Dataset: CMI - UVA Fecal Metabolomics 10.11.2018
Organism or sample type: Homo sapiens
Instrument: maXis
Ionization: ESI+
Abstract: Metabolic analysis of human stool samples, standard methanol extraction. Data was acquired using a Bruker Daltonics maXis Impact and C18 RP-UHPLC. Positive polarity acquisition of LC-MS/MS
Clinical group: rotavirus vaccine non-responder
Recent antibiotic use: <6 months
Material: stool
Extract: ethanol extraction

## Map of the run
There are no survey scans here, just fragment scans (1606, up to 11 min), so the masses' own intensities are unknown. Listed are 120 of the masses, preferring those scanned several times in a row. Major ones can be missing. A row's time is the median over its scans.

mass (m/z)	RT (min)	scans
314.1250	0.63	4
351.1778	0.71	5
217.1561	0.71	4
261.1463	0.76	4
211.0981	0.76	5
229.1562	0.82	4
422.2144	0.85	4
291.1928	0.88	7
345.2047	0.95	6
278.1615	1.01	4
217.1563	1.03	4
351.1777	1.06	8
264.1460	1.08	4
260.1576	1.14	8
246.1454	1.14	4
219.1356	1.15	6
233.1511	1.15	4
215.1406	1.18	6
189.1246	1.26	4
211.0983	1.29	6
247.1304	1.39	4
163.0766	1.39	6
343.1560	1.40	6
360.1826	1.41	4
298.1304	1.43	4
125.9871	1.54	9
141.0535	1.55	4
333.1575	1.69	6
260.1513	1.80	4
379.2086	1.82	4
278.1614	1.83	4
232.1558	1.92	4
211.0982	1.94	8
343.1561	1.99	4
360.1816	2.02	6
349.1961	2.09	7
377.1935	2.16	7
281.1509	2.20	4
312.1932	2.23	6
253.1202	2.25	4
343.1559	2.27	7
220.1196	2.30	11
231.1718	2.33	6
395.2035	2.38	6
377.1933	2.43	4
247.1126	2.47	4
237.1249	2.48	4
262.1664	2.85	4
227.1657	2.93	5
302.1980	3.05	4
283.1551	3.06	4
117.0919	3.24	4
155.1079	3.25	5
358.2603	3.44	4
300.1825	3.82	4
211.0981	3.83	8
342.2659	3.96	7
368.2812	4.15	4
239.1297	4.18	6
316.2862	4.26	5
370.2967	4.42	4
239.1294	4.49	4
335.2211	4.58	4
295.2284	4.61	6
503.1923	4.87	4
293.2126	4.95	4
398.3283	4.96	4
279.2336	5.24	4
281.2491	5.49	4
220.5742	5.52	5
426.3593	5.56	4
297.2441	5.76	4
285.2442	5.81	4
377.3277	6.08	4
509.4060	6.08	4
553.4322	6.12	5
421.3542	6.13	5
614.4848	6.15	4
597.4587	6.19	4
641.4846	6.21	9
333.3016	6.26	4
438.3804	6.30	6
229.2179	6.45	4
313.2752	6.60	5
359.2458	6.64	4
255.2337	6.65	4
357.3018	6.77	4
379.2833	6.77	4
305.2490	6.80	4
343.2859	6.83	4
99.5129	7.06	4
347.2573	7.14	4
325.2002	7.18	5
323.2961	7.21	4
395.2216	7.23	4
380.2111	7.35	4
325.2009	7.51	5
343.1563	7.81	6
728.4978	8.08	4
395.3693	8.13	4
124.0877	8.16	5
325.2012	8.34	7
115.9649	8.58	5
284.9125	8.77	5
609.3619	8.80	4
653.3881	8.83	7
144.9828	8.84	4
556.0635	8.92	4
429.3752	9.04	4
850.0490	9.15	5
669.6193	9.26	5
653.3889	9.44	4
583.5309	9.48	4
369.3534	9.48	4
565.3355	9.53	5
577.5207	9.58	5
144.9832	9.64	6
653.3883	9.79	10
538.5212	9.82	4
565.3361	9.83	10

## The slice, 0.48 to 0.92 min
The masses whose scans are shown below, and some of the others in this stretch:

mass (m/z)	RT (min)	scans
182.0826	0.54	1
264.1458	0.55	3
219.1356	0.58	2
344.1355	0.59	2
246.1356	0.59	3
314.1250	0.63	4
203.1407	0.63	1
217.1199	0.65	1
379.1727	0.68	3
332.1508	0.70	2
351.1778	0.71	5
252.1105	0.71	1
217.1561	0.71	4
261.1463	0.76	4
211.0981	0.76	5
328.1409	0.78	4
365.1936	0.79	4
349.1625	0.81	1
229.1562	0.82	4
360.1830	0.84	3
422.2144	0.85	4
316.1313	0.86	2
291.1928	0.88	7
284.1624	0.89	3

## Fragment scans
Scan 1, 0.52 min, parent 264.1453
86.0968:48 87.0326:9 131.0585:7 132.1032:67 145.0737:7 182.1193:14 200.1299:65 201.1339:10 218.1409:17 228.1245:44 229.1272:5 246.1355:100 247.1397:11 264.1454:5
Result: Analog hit: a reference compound | CC(C)CC(NC(C=O)C(O)C(O)C(O)CO)C(=O)O | [M+H]+ | delta -30.0106 | -CH2O. So [M+H]+ of C11H21NO6. Treat the relationship as a lead only.
Peak formulas, by exact mass:
264.1454 = C11H22NO6+ (precursor)
246.1355 = C11H20NO5+
228.1245 = C11H18NO4+
218.1409 = C10H20NO4+
200.1299 = C10H18NO3+
182.1193 = C10H16NO2+
132.1032 = C6H14NO2+
86.0968 = C5H12N+

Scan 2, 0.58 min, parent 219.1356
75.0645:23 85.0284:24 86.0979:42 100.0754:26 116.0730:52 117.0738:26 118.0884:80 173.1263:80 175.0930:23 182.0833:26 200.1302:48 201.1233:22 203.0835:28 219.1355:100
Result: Likely formula C9H18N2O4 ([M+H]+, ion C9H19N2O4+).

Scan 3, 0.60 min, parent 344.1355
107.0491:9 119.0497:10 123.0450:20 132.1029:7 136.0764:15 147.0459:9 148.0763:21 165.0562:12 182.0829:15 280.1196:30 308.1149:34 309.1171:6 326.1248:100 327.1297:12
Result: Likely formula C15H21NO8 ([M+H]+, ion C15H22NO8+). Estimated probability 0.97.
Candidates for C15H21NO8 [M+H]+, with the chance of each:
N-(1-deoxy-fructopyranos-1-yl)-tyrosine betaine, O=C(O)C(Cc1ccc(O)cc1)NCC1(O)OCC(O)C(O)C1O (0.18)
N-Fructosyl tyrosine, O=C(O)C(Cc1ccc(O)cc1)NCC1(O)OC(CO)C(O)C1O (0.17)
O=C(O)C(Cc1ccc(O)cc1)NCC(=O)C(O)C(O)C(O)CO (0.03)
not listed (0.62)
Peak formulas, by exact mass:
326.1248 = C15H20NO7+
308.1149 = C15H18NO6+
280.1196 = C14H18NO5+
182.0829 = C9H12NO3+
165.0562 = C9H9O3+
148.0763 = C9H10NO+
147.0459 = C9H7O2+
136.0764 = C8H10NO+
132.1029 = C6H14NO2+
123.0450 = C7H7O2+
119.0497 = C8H7O+
107.0491 = C7H7O+

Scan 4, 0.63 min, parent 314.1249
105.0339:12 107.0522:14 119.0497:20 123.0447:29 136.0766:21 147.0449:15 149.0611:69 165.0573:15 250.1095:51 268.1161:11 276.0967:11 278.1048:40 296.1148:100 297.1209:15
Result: Likely formula C14H19NO7 ([M+H]+, ion C14H20NO7+). Estimated probability 0.98. Likely class: Carboxylic acids and derivatives.
Candidates for C14H19NO7 [M+H]+, with the chance of each:
O=C(O)C(Cc1ccc(O)cc1)NCC1(O)OCC(O)C1O (in silico) (0.13)
O=C(O)C(Cc1ccc(O)cc1)NCC(=O)C(O)C(O)CO (in silico) (0.03)
not listed (0.84)
Peak formulas, by exact mass:
296.1148 = C14H18NO6+
278.1048 = C14H16NO5+
250.1095 = C13H16NO4+
165.0573 = C12H7N+•
149.0611 = C9H9O2+
147.0449 = C9H7O2+
136.0766 = C8H10NO+
123.0447 = C7H7O2+
119.0497 = C8H7O+
105.0339 = C7H5O+

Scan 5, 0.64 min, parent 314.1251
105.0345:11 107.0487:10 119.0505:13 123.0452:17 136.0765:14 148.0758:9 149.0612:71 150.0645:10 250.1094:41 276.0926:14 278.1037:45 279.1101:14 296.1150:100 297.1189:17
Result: Likely formula C14H19NO7 ([M+H]+, ion C14H20NO7+). Estimated probability 0.99. Likely class: Carboxylic acids and derivatives.
Candidates for C14H19NO7 [M+H]+, with the chance of each:
O=C(O)C(Cc1ccc(O)cc1)NCC1(O)OCC(O)C1O (in silico) (0.13)
O=C(O)C(Cc1ccc(O)cc1)NCC(=O)C(O)C(O)CO (in silico) (0.03)
not listed (0.84)
Peak formulas, by exact mass:
296.1150 = C14H18NO6+
279.1101 = C14H17NO5+•
278.1037 = C14H16NO5+
250.1094 = C13H16NO4+
149.0612 = C9H9O2+
148.0758 = C9H10NO+
136.0765 = C8H10NO+
123.0452 = C7H7O2+
119.0505 = C8H7O+
105.0345 = C7H5O+

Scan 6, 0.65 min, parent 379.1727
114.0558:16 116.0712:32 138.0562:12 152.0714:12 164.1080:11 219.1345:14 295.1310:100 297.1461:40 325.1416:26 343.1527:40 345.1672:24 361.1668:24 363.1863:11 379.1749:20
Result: Best ion formula, uncertain: C15H27N2O9+. Estimated probability 0.66.
Peak formulas, by exact mass:
379.1749 = C15H27N2O9+ (precursor)
343.1527 = C15H23N2O7+
325.1416 = C15H21N2O6+
297.1461 = C14H21N2O5+
295.1310 = C14H19N2O5+
219.1345 = C9H19N2O4+
164.1080 = C10H14NO+
152.0714 = C8H10NO2+
138.0562 = C7H8NO2+
116.0712 = C5H10NO2+
114.0558 = C5H8NO2+

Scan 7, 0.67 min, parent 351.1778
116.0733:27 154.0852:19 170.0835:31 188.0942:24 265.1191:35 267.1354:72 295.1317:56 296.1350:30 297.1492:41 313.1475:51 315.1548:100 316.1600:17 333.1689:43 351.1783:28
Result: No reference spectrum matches. Formula: undetermined. Mass differences fit H2O to 333.1689.

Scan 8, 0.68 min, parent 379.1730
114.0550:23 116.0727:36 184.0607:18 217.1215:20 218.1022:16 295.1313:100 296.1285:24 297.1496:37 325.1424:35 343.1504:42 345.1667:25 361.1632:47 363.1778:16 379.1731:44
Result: Likely formula C15H26N2O9 ([M+H]+, ion C15H27N2O9+). Estimated probability 0.78.
Candidates for C15H26N2O9 [M+H]+, with the chance of each:
CC(O)C(NCC(=O)C(O)C(O)C(O)CO)C(=O)N1CCCC1C(=O)O (in silico) (0.15)
not listed (0.85)
Peak formulas, by exact mass:
379.1731 = C15H27N2O9+ (precursor)
361.1632 = C15H25N2O8+
343.1504 = C15H23N2O7+
325.1424 = C15H21N2O6+
295.1313 = C14H19N2O5+
184.0607 = C8H10NO4+
114.0550 = C5H8NO2+

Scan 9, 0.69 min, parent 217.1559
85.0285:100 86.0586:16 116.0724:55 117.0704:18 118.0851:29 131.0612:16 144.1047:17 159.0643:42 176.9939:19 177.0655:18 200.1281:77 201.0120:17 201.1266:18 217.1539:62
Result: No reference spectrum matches. Formula: undetermined. Low-mass fragments fit 85.0285 C4H5O2+.

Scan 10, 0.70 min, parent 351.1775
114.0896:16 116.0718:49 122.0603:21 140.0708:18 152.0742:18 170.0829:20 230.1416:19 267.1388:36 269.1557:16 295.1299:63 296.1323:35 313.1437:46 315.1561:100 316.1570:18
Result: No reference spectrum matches. Ranked ion formulas (unconfirmed): C18H27N2O3S+, score 0.10. Mass differences fit 2 H2O to 315.1561. Low-mass fragments fit 170.0829 C8H12NO3+, 116.0718 C5H10NO2+.

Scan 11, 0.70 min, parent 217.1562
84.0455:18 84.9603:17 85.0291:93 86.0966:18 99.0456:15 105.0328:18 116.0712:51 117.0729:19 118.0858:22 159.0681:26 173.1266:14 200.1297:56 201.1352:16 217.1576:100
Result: Likely formula C10H20N2O3 ([M+H]+, ion C10H21N2O3+). A better scan would help confirm this. Estimated probability 0.80.
Peak formulas, by exact mass:
217.1576 = C10H21N2O3+ (precursor)
200.1297 = C10H18NO3+
116.0712 = C5H10NO2+
99.0456 = C5H7O2+
86.0966 = C5H12N+
85.0291 = C4H5O2+
84.0455 = C4H6NO+

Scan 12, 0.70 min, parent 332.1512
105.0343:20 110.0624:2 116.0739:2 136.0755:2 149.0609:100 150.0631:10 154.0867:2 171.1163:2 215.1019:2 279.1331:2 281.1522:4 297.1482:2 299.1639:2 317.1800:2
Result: C18H18O5, seen as [M+NH4]+; assigned to Diethylene glycol dibenzoate, O=C(OCCOCCOC(=O)c1ccccc1)c1ccccc1. Estimated probability 0.91. Likely class: Benzene and substituted derivatives. A better scan would help confirm this.
Candidates for C18H18O5 [M+NH4]+, with the chance of each:
Diethylene glycol dibenzoate, O=C(OCCOCCOC(=O)c1ccccc1)c1ccccc1 (0.91)
not listed (0.09)
Peak formulas, by exact mass:
149.0609 = C9H9O2+ (*CCOC(=O)c1ccccc1)
105.0343 = C7H5O+ benzoyl

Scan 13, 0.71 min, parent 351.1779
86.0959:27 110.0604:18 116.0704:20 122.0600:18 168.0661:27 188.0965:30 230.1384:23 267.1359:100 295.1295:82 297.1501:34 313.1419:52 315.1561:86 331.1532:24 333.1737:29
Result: Best ion formula, uncertain: C14H27N2O8+.

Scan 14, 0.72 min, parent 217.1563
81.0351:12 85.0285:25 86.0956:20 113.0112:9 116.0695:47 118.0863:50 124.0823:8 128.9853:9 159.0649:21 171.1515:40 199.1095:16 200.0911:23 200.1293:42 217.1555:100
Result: Likely formula C10H20N2O3 ([M+H]+, ion C10H21N2O3+).

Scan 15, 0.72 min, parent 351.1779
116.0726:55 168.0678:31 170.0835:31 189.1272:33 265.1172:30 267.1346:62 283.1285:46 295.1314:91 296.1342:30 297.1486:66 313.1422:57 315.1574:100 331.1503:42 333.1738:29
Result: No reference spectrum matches. Formula: undetermined. Mass differences fit 2 H2O to 315.1574.

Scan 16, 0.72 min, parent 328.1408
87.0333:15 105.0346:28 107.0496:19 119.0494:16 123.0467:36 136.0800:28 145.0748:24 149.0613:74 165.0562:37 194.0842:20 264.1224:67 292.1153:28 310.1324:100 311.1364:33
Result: Best ion formula, uncertain: C15H22NO7+. Estimated probability 0.72.
Peak formulas, by exact mass:
310.1324 = C15H20NO6+
165.0562 = C9H9O3+
149.0613 = C9H9O2+
119.0494 = C8H7O+
107.0496 = C7H7O+
105.0346 = C7H5O+

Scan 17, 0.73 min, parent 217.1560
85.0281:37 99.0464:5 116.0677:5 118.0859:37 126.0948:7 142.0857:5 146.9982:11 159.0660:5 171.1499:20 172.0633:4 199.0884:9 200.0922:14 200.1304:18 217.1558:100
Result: Likely formula C10H20N2O3 ([M+H]+, ion C10H21N2O3+). Estimated probability 0.83.
Peak formulas, by exact mass:
217.1558 = C10H21N2O3+ (precursor)
200.1304 = C10H18NO3+
171.1499 = C9H19N2O+
118.0859 = C5H12NO2+
85.0281 = C4H5O2+

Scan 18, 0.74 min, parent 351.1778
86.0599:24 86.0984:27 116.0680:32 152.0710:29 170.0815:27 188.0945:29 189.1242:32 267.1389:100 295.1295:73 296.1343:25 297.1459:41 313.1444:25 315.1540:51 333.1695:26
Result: Best ion formula, uncertain: C14H27N2O8+. A better scan would help confirm this.

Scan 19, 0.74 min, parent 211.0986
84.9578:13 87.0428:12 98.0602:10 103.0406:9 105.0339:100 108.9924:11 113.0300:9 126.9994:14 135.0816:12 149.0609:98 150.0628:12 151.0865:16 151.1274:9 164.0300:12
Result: Likely 2-(2-Hydroxyethoxy)ethyl benzoate, O=C(OCCOCCO)c1ccccc1 (C11H14O4, [M+H]+). A better scan would help confirm this. Estimated probability 0.70.
Candidates for C11H14O4 [M+H]+, with the chance of each:
2-(2-Hydroxyethoxy)ethyl benzoate, O=C(OCCOCCO)c1ccccc1 (0.70)
not listed (0.30)
Peak formulas, by exact mass:
149.0609 = C9H9O2+ (*CCOC(=O)c1ccccc1)
135.0816 = C9H11O+
105.0339 = C7H5O+ benzoyl
103.0406 = C4H7O3+

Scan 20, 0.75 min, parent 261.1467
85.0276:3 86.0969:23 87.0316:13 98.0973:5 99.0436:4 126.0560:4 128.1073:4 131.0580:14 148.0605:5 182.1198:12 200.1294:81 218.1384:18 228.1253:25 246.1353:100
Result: Likely formula C11H20N2O5 ([M+H]+, ion C11H21N2O5+).

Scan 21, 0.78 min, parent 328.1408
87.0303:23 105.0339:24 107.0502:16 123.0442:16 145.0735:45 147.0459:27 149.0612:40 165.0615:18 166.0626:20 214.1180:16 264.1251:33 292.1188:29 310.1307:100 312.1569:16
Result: Best ion formula, uncertain: C15H22NO7+. Estimated probability 0.59.
Peak formulas, by exact mass:
310.1307 = C15H20NO6+
292.1188 = C15H18NO5+
264.1251 = C14H18NO4+
166.0626 = C9H10O3+•
149.0612 = C9H9O2+
147.0459 = C9H7O2+
123.0442 = C7H7O2+
107.0502 = C7H7O+
105.0339 = C7H5O+

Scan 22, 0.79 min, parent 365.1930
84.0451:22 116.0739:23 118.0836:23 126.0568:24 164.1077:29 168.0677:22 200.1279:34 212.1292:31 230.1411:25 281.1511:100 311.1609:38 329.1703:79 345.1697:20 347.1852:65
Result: Likely formula C15H28N2O8 ([M+H]+, ion C15H29N2O8+). Estimated probability 0.70.
Peak formulas, by exact mass:
347.1852 = C15H27N2O7+
311.1609 = C15H23N2O5+
281.1511 = C14H21N2O4+
230.1411 = C11H20NO4+
212.1292 = C11H18NO3+
164.1077 = C10H14NO+
126.0568 = C6H8NO2+
84.0451 = C4H6NO+

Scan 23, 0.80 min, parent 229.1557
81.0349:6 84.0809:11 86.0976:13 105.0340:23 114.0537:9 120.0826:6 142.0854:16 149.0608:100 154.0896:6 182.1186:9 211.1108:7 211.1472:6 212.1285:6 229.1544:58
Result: Best ion formula, uncertain: C11H21N2O3+.

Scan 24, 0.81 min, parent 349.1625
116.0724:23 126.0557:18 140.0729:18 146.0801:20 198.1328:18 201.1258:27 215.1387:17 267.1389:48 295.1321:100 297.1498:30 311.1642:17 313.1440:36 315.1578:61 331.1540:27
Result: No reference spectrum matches. Formula: undetermined. Mass differences fit 3 H2O to 295.1321.

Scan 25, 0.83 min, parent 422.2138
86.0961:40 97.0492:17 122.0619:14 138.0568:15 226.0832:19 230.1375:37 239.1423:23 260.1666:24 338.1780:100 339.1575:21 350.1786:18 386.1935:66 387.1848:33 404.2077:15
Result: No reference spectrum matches. Formula: undetermined. Mass differences fit 2 H2O to 386.1935. Low-mass fragments fit 138.0568 C7H8NO2+, 86.0961 C5H12N+.

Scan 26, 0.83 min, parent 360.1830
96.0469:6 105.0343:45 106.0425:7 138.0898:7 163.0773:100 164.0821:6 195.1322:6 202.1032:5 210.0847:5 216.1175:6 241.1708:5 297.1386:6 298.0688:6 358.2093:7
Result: Ion formula C20H26NO5+; adduct and structure open. Estimated probability 0.98.
Peak formulas, by exact mass:
163.0773 = C10H11O2+
105.0343 = C7H5O+

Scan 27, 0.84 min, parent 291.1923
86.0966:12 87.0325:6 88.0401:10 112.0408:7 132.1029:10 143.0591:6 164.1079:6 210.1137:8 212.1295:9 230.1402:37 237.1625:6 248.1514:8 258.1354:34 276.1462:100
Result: Best ion formula, uncertain: C13H27N2O5+. A better scan would help confirm this. Some main peaks are unassigned, so the spectrum may be mixed.

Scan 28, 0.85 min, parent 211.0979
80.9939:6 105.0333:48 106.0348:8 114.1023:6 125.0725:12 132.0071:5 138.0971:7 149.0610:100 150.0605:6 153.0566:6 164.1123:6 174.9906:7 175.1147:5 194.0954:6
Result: Likely formula C11H14O4 ([M+H]+, ion C11H15O4+). Estimated probability 0.90. Likely class: Benzene and substituted derivatives.
Candidates for C11H14O4 [M+H]+, with the chance of each:
2-(2-Hydroxyethoxy)ethyl benzoate, O=C(OCCOCCO)c1ccccc1 (0.38)
2-(methoxymethoxy)ethyl benzoate, COCOCCOC(=O)c1ccccc1 (0.20)
not listed (0.42)
Peak formulas, by exact mass:
149.0610 = C9H9O2+
105.0333 = C7H5O+

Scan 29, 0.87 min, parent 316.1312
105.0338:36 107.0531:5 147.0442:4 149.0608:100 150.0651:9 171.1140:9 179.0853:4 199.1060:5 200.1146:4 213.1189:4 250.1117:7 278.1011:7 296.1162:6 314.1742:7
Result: Likely formula C16H17N3O4 ([M+H]+, ion C16H18N3O4+). Estimated probability 0.76.
Peak formulas, by exact mass:
149.0608 = C9H9O2+
105.0338 = C7H5O+

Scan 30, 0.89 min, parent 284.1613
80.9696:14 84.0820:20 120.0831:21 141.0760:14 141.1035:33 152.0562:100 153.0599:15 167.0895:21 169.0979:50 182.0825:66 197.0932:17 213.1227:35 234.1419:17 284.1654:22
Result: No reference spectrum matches. Formula: undetermined. Low-mass fragments fit 141.1035 C7H13N2O+, 84.0820 C5H10N+.

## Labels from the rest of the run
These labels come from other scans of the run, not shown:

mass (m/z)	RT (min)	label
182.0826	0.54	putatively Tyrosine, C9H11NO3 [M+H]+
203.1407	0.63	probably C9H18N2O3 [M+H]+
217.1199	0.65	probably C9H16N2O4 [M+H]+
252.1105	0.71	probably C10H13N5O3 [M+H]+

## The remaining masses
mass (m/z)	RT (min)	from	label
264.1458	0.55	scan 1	probably C11H21NO6 [M+H]+
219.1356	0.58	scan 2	probably C9H18N2O4 [M+H]+
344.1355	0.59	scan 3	probably C15H21NO8 [M+H]+
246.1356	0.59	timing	probably [M+H-H2O]+ of the molecule that gives 264.1458 (C11H21NO6)
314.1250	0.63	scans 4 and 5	probably C14H19NO7 [M+H]+
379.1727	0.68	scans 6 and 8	probably C15H26N2O9 [M+H]+
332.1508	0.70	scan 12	likely Diethylene glycol dibenzoate, C18H18O5 [M+NH4]+, usually a lab contaminant
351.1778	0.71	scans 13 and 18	tentatively C14H27N2O8+
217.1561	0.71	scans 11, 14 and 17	probably C10H20N2O3 [M+H]+
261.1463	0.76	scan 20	probably C11H20N2O5 [M+H]+
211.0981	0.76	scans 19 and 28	likely 2-(2-Hydroxyethoxy)ethyl benzoate, C11H14O4 [M+H]+, usually a lab contaminant
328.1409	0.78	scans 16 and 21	tentatively C15H22NO7+
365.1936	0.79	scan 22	probably C15H28N2O8 [M+H]+
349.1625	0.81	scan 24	no label
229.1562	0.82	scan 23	tentatively C11H21N2O3+
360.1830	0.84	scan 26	C20H26NO5+
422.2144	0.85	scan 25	no label
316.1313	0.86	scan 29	probably C16H17N3O4 [M+H]+
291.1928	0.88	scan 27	tentatively C13H27N2O5+ (the spectrum may be mixed)
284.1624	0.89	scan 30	no label

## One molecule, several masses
- At 0.55 min, 2 masses probably come from one molecule, C11H21NO6: 264.1458 [M+H]+ and 246.1356 [M+H-H2O]+.